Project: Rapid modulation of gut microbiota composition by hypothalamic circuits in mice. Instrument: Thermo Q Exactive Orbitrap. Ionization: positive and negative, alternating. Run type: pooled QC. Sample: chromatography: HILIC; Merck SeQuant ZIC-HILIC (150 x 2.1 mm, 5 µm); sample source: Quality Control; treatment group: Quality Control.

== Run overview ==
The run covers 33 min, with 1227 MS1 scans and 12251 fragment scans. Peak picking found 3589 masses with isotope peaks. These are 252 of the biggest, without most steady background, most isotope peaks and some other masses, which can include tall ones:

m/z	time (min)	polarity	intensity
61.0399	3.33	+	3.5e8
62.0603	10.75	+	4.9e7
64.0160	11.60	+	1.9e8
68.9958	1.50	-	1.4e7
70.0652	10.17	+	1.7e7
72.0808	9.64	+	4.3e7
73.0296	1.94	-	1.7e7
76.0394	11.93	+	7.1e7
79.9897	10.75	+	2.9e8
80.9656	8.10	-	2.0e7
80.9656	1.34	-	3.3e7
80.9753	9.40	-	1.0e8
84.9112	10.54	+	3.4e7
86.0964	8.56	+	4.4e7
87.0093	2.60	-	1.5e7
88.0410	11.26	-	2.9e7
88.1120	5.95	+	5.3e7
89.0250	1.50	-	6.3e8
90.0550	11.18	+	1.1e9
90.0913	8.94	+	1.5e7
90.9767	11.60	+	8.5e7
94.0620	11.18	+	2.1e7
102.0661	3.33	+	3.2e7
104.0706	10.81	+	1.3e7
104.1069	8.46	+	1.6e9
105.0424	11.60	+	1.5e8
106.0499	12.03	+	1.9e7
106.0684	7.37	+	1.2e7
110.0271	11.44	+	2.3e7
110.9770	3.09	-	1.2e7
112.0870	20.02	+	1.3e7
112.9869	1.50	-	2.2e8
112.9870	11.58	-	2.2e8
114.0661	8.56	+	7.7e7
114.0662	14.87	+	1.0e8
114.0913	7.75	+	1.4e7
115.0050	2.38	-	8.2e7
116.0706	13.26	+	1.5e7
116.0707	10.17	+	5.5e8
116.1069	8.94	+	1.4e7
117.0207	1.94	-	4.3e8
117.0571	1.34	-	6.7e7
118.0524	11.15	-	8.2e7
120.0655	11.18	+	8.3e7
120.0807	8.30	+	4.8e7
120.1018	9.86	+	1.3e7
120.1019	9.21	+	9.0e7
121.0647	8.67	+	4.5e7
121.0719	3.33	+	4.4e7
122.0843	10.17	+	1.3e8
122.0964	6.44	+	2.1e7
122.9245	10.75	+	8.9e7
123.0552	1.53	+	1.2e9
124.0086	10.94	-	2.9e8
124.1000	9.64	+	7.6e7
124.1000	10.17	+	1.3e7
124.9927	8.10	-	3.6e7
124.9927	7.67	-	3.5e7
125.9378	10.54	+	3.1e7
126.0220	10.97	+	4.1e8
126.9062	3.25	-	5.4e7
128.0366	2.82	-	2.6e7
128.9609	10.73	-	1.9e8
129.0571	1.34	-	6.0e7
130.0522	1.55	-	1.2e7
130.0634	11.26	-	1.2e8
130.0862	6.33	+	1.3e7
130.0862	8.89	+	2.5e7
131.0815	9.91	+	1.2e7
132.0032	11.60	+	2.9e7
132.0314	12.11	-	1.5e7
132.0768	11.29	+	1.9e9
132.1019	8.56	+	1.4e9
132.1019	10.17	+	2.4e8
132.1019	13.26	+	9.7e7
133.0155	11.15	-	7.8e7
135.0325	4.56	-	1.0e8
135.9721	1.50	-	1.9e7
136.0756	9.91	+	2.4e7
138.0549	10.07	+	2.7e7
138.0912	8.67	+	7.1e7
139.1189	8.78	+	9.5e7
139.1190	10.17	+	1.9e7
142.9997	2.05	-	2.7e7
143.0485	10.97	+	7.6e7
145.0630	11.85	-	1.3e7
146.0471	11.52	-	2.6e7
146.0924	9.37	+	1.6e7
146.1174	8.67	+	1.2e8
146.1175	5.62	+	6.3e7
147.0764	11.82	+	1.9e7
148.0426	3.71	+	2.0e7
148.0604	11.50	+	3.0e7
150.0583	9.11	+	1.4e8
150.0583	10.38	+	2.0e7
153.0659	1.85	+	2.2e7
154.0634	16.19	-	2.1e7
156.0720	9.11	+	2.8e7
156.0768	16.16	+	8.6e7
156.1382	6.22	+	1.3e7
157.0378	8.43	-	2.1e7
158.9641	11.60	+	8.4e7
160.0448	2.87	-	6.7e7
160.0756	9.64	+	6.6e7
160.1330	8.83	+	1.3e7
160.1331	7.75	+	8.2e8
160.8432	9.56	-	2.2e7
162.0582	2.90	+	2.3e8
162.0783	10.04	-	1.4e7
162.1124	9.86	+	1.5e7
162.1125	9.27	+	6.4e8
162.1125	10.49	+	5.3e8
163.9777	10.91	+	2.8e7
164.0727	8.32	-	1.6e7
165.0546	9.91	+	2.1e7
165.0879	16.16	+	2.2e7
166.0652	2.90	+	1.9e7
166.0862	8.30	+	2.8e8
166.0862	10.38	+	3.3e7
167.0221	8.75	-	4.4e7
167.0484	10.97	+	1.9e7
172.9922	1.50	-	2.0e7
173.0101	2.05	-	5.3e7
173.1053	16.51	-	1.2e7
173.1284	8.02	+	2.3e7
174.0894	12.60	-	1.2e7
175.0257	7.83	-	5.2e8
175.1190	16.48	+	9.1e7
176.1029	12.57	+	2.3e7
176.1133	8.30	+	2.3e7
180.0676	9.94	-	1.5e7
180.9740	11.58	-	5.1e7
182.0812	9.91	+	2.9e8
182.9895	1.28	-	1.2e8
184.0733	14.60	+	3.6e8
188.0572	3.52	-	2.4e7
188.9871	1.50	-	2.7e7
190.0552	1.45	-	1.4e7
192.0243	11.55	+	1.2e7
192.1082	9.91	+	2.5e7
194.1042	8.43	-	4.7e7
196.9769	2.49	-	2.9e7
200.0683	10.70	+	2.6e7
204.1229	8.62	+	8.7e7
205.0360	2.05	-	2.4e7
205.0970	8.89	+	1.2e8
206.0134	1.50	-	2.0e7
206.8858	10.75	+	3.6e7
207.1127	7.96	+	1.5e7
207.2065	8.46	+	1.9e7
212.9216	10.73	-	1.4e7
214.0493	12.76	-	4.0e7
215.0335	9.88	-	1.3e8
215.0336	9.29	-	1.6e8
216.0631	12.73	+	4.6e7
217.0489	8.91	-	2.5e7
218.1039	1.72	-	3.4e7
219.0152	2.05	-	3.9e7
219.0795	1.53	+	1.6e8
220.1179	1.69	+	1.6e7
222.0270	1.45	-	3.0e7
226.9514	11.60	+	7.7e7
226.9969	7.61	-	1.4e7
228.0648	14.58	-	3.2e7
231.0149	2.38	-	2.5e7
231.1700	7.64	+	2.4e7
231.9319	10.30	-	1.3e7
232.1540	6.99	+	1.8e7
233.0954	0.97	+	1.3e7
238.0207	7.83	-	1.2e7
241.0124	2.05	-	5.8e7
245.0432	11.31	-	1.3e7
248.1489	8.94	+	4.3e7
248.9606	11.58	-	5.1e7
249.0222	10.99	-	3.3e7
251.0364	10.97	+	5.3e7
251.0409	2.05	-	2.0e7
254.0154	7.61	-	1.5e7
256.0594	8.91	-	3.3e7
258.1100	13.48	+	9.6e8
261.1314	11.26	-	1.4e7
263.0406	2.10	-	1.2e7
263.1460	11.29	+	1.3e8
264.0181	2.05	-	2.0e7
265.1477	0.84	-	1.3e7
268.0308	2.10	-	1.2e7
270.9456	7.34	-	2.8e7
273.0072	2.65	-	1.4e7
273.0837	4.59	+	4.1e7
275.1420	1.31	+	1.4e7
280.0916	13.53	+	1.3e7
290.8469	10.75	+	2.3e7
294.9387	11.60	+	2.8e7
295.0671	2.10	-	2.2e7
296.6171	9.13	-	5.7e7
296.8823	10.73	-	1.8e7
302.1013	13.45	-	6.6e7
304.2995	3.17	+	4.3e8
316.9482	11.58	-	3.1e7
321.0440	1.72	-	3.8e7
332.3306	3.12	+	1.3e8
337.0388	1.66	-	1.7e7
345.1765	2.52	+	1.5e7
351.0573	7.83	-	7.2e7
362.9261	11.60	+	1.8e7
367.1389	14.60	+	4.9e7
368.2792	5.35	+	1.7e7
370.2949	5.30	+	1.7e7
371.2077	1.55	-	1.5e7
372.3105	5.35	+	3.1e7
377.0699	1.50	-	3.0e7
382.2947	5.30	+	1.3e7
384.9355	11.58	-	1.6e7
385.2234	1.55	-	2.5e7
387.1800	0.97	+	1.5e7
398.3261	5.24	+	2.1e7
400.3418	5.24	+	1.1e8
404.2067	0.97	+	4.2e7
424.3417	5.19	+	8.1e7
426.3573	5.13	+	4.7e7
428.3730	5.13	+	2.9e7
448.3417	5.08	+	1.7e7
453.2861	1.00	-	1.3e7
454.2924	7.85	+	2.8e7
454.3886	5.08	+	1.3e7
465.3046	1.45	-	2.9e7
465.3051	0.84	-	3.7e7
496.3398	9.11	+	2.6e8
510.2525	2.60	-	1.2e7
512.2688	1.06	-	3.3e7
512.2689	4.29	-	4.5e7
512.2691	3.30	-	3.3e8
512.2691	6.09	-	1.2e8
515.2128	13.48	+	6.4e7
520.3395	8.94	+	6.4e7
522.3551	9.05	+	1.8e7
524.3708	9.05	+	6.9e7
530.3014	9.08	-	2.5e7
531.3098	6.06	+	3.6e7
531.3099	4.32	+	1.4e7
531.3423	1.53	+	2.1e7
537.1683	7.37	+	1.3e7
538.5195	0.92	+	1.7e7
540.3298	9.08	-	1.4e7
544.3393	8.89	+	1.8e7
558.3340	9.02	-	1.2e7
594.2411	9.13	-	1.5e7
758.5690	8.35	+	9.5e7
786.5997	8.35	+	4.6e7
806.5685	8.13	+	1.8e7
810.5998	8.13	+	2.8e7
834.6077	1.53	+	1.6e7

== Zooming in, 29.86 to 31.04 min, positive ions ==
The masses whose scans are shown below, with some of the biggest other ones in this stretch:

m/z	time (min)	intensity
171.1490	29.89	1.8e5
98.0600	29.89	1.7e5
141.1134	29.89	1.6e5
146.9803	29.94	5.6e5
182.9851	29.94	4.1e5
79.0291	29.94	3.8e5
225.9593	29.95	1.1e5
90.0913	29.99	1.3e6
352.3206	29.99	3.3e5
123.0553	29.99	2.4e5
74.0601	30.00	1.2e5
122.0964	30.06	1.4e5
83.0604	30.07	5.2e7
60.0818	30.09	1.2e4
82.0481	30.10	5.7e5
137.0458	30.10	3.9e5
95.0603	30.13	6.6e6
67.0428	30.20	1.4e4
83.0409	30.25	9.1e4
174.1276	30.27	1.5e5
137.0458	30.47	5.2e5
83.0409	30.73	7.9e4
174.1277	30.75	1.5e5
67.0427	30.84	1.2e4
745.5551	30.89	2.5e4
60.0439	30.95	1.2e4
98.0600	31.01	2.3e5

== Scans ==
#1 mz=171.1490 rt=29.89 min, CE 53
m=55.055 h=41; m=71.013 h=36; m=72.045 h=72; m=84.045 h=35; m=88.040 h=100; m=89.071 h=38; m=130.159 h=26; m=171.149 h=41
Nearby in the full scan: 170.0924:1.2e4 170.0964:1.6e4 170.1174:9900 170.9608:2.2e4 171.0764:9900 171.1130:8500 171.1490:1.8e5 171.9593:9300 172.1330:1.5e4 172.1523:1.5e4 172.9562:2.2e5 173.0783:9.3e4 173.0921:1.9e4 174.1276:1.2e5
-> Likely formula C9H18N2O ([M+H]+, ion C9H19N2O+). This scan alone may not settle the call. (p = 0.83).
Annotated peaks: 55.055 C4H7+; 72.045 C3H6NO+ (loss of C6H13N); 84.045 C4H6NO+ (loss of C5H13N); 89.071 C3H9N2O+ (loss of C6H10); 171.149 precursor
Structure candidates for C9H18N2O [M+H]+, most likely first: 0.47 3-Cyclohexyl-1,1-dimethylurea, CN(C)C(=O)NC1CCCCC1; 0.06 N,N,4,4,6-pentamethyl-5,6-dihydro-1,3-oxazin-2-amine, CC1CC(C)(C)N=C(N(C)C)O1; 0.47 not listed

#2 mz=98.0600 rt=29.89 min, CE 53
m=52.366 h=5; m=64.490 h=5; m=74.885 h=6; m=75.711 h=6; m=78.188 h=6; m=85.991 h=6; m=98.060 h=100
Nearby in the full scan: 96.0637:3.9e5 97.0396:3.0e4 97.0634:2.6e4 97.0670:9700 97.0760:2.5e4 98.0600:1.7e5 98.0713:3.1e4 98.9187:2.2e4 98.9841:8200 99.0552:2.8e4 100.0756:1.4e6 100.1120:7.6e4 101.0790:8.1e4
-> Composition C5H8NO+; not identified further. This scan alone may not settle the call.

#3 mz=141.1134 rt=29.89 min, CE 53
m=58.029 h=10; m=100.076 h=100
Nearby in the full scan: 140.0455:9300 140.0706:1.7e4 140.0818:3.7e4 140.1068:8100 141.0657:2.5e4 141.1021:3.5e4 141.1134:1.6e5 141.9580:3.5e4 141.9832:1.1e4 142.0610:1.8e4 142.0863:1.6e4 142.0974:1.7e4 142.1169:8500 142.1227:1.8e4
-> Best ion formula, uncertain: C6H13N4+.

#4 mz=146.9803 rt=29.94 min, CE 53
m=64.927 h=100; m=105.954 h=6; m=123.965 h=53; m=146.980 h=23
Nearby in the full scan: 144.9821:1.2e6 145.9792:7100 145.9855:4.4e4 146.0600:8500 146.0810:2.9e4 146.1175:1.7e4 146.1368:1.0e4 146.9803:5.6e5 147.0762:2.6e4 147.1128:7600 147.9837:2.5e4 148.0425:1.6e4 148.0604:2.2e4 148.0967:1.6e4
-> Likely inorganic or metal-containing ion. (p = 0.80)

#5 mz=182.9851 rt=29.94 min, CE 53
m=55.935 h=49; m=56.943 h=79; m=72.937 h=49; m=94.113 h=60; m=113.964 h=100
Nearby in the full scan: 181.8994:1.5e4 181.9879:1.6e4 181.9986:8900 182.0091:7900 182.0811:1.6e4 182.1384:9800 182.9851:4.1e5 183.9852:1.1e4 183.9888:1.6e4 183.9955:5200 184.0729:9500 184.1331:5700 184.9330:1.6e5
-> Likely inorganic or metal-containing ion. (p = 0.65)

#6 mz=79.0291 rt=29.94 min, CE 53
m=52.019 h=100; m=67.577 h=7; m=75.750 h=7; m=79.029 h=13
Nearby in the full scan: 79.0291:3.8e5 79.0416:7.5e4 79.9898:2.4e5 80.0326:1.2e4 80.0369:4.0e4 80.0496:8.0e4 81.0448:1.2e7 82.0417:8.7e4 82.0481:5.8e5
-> Likely formula C4H2N2 ([M+H]+, ion C4H3N2+). This scan alone may not settle the call. (p = 0.87).
Annotated peaks: 52.019 C3H2N+ (loss of HCN); 79.029 precursor
Structure candidates for C4H2N2 [M+H]+, most likely first: 0.33 fumaronitrile, N#CC=CC#N; 0.67 not listed

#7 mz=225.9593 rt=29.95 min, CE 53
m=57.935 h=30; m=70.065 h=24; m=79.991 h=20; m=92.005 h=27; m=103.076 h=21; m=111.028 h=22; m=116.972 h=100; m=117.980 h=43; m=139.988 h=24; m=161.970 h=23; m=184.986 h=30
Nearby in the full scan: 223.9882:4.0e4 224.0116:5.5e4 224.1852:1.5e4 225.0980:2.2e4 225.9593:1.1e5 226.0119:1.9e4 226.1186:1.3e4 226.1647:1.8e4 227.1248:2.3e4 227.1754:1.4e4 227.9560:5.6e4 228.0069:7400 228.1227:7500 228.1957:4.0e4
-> Likely inorganic or metal-containing ion. (p = 0.80)

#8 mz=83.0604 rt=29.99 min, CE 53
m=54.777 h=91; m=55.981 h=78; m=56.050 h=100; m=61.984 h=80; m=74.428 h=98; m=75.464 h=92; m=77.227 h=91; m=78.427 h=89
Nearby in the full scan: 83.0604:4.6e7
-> Likely formula C4H6N2 ([M+H]+, ion C4H7N2+). Much of the strong signal is not assigned to this ion.

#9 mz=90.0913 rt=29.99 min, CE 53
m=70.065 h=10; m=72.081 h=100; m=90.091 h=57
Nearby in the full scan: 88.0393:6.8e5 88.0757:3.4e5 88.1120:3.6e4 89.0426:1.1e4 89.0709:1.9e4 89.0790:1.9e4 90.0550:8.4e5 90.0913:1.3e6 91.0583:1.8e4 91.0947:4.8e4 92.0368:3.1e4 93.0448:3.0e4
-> [M+H]+ of C4H11NO, probably Dimethylethanolamine, CN(C)CCO. (p = 0.77). Likely class: Organonitrogen compounds.
Annotated peaks: 72.081 C4H10N+ (loss of H2O); 90.091 precursor
Structure candidates for C4H11NO [M+H]+, most likely first: 0.77 Dimethylethanolamine, CN(C)CCO; 0.23 not listed

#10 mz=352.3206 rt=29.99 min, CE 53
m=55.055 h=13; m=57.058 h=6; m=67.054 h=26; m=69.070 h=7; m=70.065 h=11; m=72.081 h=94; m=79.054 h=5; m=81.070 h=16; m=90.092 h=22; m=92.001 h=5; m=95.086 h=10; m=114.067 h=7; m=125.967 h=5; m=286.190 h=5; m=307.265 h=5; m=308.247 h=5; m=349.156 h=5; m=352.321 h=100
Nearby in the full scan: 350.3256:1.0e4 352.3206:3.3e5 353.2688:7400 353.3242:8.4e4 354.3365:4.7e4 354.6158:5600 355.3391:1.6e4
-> Tentatively 2-(dimethylamino)ethyl (9Z,12Z)-octadeca-9,12-dienoate, CCCCCC=CCC=CCCCCCCCC(=O)OCCN(C)C or a related isomer (C22H41NO2, [M+H]+). (p = 0.55). Likely class: Fatty Acyls.
Annotated peaks: 55.055 C4H7+; 67.054 C5H7+; 69.070 C5H9+; 70.065 C4H8N+; 72.081 C4H10N+; 79.054 C6H7+; 81.070 C6H9+; 90.092 C4H12NO+; 95.086 C7H11+; 352.321 precursor

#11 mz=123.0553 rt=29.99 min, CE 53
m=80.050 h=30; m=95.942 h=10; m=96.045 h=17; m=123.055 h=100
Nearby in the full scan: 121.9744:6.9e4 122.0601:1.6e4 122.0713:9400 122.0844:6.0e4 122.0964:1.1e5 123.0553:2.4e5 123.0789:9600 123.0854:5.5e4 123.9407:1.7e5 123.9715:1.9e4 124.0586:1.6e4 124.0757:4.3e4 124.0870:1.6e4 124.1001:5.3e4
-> Tentatively Nicotinamide, NC(=O)c1cccnc1 or a related isomer (C6H6N2O, [M+H]+). (p = 0.52).
Annotated peaks: 80.050 C5H6N+ (loss of HNCO); 96.045 C5H6NO+ (loss of HCN); 123.055 precursor
Structure candidates for C6H6N2O [M+H]+, most likely first: 0.48 Nicotinamide, NC(=O)c1cccnc1; 0.19 Isonicotinamide, NC(=O)c1ccncc1; 0.33 not listed

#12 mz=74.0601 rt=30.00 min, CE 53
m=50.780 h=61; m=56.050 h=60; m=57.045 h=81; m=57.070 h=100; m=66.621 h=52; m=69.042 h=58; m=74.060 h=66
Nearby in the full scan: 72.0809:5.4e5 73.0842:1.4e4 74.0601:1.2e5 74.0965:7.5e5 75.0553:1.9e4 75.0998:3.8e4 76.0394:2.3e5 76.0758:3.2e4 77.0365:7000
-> Likely formula C3H7NO ([M+H]+, ion C3H8NO+). The spectrum may be mixed.

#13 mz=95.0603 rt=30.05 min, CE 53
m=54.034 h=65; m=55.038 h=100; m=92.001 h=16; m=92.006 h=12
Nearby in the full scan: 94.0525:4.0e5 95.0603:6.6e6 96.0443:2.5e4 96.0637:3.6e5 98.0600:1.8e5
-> Composition C5H7N2+; not identified further. Much of the strong signal is not assigned to this ion.

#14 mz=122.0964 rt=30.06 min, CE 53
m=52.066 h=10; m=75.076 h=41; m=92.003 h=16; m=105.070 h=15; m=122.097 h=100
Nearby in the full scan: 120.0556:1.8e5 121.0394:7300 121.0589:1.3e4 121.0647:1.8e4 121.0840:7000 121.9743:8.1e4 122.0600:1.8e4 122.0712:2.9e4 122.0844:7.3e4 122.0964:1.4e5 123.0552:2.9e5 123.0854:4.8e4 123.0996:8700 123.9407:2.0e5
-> Best ion formula, uncertain: C8H12N+. The spectrum may be mixed.

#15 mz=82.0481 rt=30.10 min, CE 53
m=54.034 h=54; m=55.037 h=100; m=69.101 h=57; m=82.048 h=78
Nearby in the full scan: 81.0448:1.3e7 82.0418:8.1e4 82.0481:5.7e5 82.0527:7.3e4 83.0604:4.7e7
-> Composition C4H5N2+; not identified further. What was isolated is the M+1 isotope of that ion.

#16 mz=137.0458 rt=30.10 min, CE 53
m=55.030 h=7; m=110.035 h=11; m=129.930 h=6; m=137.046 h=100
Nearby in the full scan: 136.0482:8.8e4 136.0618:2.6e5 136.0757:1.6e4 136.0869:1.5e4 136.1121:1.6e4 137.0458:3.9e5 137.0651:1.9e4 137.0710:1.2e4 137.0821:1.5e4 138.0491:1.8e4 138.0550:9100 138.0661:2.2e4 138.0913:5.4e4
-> [M+H]+ of C5H4N4O; probably Allopurinol, Oc1ncnc2n[nH]cc12 or a near isomer. (p = 0.84). Likely class: Pyrazolopyrimidines.
Annotated peaks: 55.030 C2H3N2+ (loss of C3H2N2O); 110.035 C4H4N3O+ (loss of HCN); 137.046 precursor
Structure candidates for C5H4N4O [M+H]+, most likely first: 0.48 Allopurinol, Oc1ncnc2n[nH]cc12; 0.06 3H-pyrazolo[4,3-d]pyrimidin-7-ol, Oc1ncnc2c1N=NC2; 0.05 2-(1,3,5-triazin-2-yloxy)acetonitrile, N#CCOc1ncncn1; 0.41 not listed

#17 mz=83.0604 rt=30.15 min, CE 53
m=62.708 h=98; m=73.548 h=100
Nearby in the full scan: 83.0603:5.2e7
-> Composition C4H7N2+; not identified further. This scan alone may not settle the call. Much of the strong signal is not assigned to this ion.

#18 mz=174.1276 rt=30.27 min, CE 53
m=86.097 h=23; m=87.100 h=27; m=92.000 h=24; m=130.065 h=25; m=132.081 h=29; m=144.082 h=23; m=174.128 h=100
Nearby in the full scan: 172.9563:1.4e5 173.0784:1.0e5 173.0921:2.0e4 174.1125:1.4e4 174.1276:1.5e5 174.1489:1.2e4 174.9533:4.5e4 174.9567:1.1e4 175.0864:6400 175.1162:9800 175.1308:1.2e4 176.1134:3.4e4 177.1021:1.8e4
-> Composition C12H16N+; not identified further. (p = 0.95).
Annotated peaks: 86.097 C5H12N+ (loss of C7H4); 130.065 C9H8N+ (loss of C3H8); 132.081 C9H10N+ (loss of C3H6); 144.082 C10H10N+ (loss of C2H6); 174.128 precursor

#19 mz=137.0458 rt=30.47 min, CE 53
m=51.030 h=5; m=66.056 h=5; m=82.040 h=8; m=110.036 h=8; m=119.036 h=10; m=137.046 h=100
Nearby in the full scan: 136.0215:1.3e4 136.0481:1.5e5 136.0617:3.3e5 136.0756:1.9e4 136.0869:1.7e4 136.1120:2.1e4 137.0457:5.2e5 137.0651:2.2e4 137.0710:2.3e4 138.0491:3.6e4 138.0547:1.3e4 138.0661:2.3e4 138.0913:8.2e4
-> Likely formula C5H4N4O ([M+H]+, ion C5H5N4O+). (p = 0.96).
Annotated peaks: 82.040 C3H4N3+ (loss of C2HNO); 110.036 C4H4N3O+ (loss of HCN); 119.036 C5H3N4+ (loss of H2O); 137.046 precursor
Structure candidates for C5H4N4O [M+H]+, most likely first: 0.34 Hypoxanthine, Oc1ncnc2nc[nH]c12; 0.05 Allopurinol, Oc1ncnc2n[nH]cc12; 0.04 3,4-dihydroimidazo[4,5-b]pyrazin-5-one, O=c1cnc2nc[nH]c2[nH]1; 0.57 not listed

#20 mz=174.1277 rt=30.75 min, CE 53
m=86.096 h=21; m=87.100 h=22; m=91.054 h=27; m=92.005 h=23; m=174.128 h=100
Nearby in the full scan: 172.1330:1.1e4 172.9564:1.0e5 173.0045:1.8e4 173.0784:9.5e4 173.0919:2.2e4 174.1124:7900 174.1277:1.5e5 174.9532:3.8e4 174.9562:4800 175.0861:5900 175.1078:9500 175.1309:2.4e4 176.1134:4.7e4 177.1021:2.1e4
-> Composition C12H16N+; not identified further. (p = 0.95).
Annotated peaks: 86.096 C5H12N+ (loss of C7H4); 91.054 C7H7+ (loss of C5H9N); 174.128 precursor
Structure candidates for C12H17NO [M+H-H2O]+, most likely first: 0.13 N,N-Diethyl-2-phenylacetamide, CCN(CC)C(=O)Cc1ccccc1; 0.87 not listed

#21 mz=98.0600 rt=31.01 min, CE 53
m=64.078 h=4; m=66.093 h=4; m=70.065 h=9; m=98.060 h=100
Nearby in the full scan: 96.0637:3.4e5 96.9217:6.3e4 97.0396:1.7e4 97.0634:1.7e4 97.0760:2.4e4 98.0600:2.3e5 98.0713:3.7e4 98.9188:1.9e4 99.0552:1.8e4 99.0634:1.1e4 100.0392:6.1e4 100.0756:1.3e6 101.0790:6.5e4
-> Composition C5H8NO+; not identified further. (p = 1.00).
Annotated peaks: 70.065 C4H8N+ (loss of CO); 98.060 precursor
Structure candidates for C5H9NO2 [M+H-H2O]+, most likely first: 0.11 Proline, O=C(O)C1CCCN1; 0.89 not listed

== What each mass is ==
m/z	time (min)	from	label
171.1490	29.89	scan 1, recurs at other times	probably C9H18N2O [M+H]+ (perhaps background, or a peak's tail)
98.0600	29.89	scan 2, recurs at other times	probably C5H8NO+ (perhaps background, or a peak's tail)
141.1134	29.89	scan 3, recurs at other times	tentatively C6H13N4+ (perhaps background, or a peak's tail)
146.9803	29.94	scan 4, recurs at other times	probably an inorganic or metal-containing ion (perhaps background, or a peak's tail)
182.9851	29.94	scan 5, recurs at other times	probably an inorganic or metal-containing ion (perhaps background, or a peak's tail)
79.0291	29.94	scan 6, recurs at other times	probably C4H2N2 [M+H]+ (perhaps background, or a peak's tail)
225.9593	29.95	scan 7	probably an inorganic or metal-containing ion
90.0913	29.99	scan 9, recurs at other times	likely Dimethylethanolamine, C4H11NO [M+H]+ (perhaps background, or a peak's tail)
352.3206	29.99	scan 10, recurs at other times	tentatively 2-(dimethylamino)ethyl (9Z,12Z)-octadeca-9,12-dienoate or an isomer, C22H41NO2 [M+H]+ (perhaps background, or a peak's tail)
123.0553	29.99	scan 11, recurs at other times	tentatively Nicotinamide or an isomer, C6H6N2O [M+H]+ (perhaps background, or a peak's tail)
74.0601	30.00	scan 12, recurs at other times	probably C3H7NO [M+H]+ (the spectrum may be mixed) (perhaps background, or a peak's tail)
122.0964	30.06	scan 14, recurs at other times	tentatively C8H12N+ (the spectrum may be mixed) (perhaps background, or a peak's tail)
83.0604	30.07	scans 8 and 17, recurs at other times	probably C4H6N2 [M+H]+ (the spectrum may be mixed) (perhaps background, or a peak's tail)
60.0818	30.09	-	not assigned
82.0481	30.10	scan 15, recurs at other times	perhaps an isotope peak of C4H5N2+ (perhaps background, or a peak's tail)
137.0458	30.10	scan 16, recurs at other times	likely Allopurinol or an isomer, C5H4N4O [M+H]+ (perhaps background, or a peak's tail)
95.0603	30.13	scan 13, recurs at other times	probably C5H7N2+ (the spectrum may be mixed) (perhaps background, or a peak's tail)
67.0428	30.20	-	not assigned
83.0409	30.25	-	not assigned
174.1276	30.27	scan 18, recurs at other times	C12H16N+ (perhaps background, or a peak's tail)
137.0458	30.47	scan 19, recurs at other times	probably C5H4N4O [M+H]+ (perhaps background, or a peak's tail)
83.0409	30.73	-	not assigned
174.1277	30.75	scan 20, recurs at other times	C12H16N+ (perhaps background, or a peak's tail)
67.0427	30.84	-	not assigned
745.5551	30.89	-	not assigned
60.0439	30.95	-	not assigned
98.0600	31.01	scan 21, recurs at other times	C5H8NO+ (perhaps background, or a peak's tail)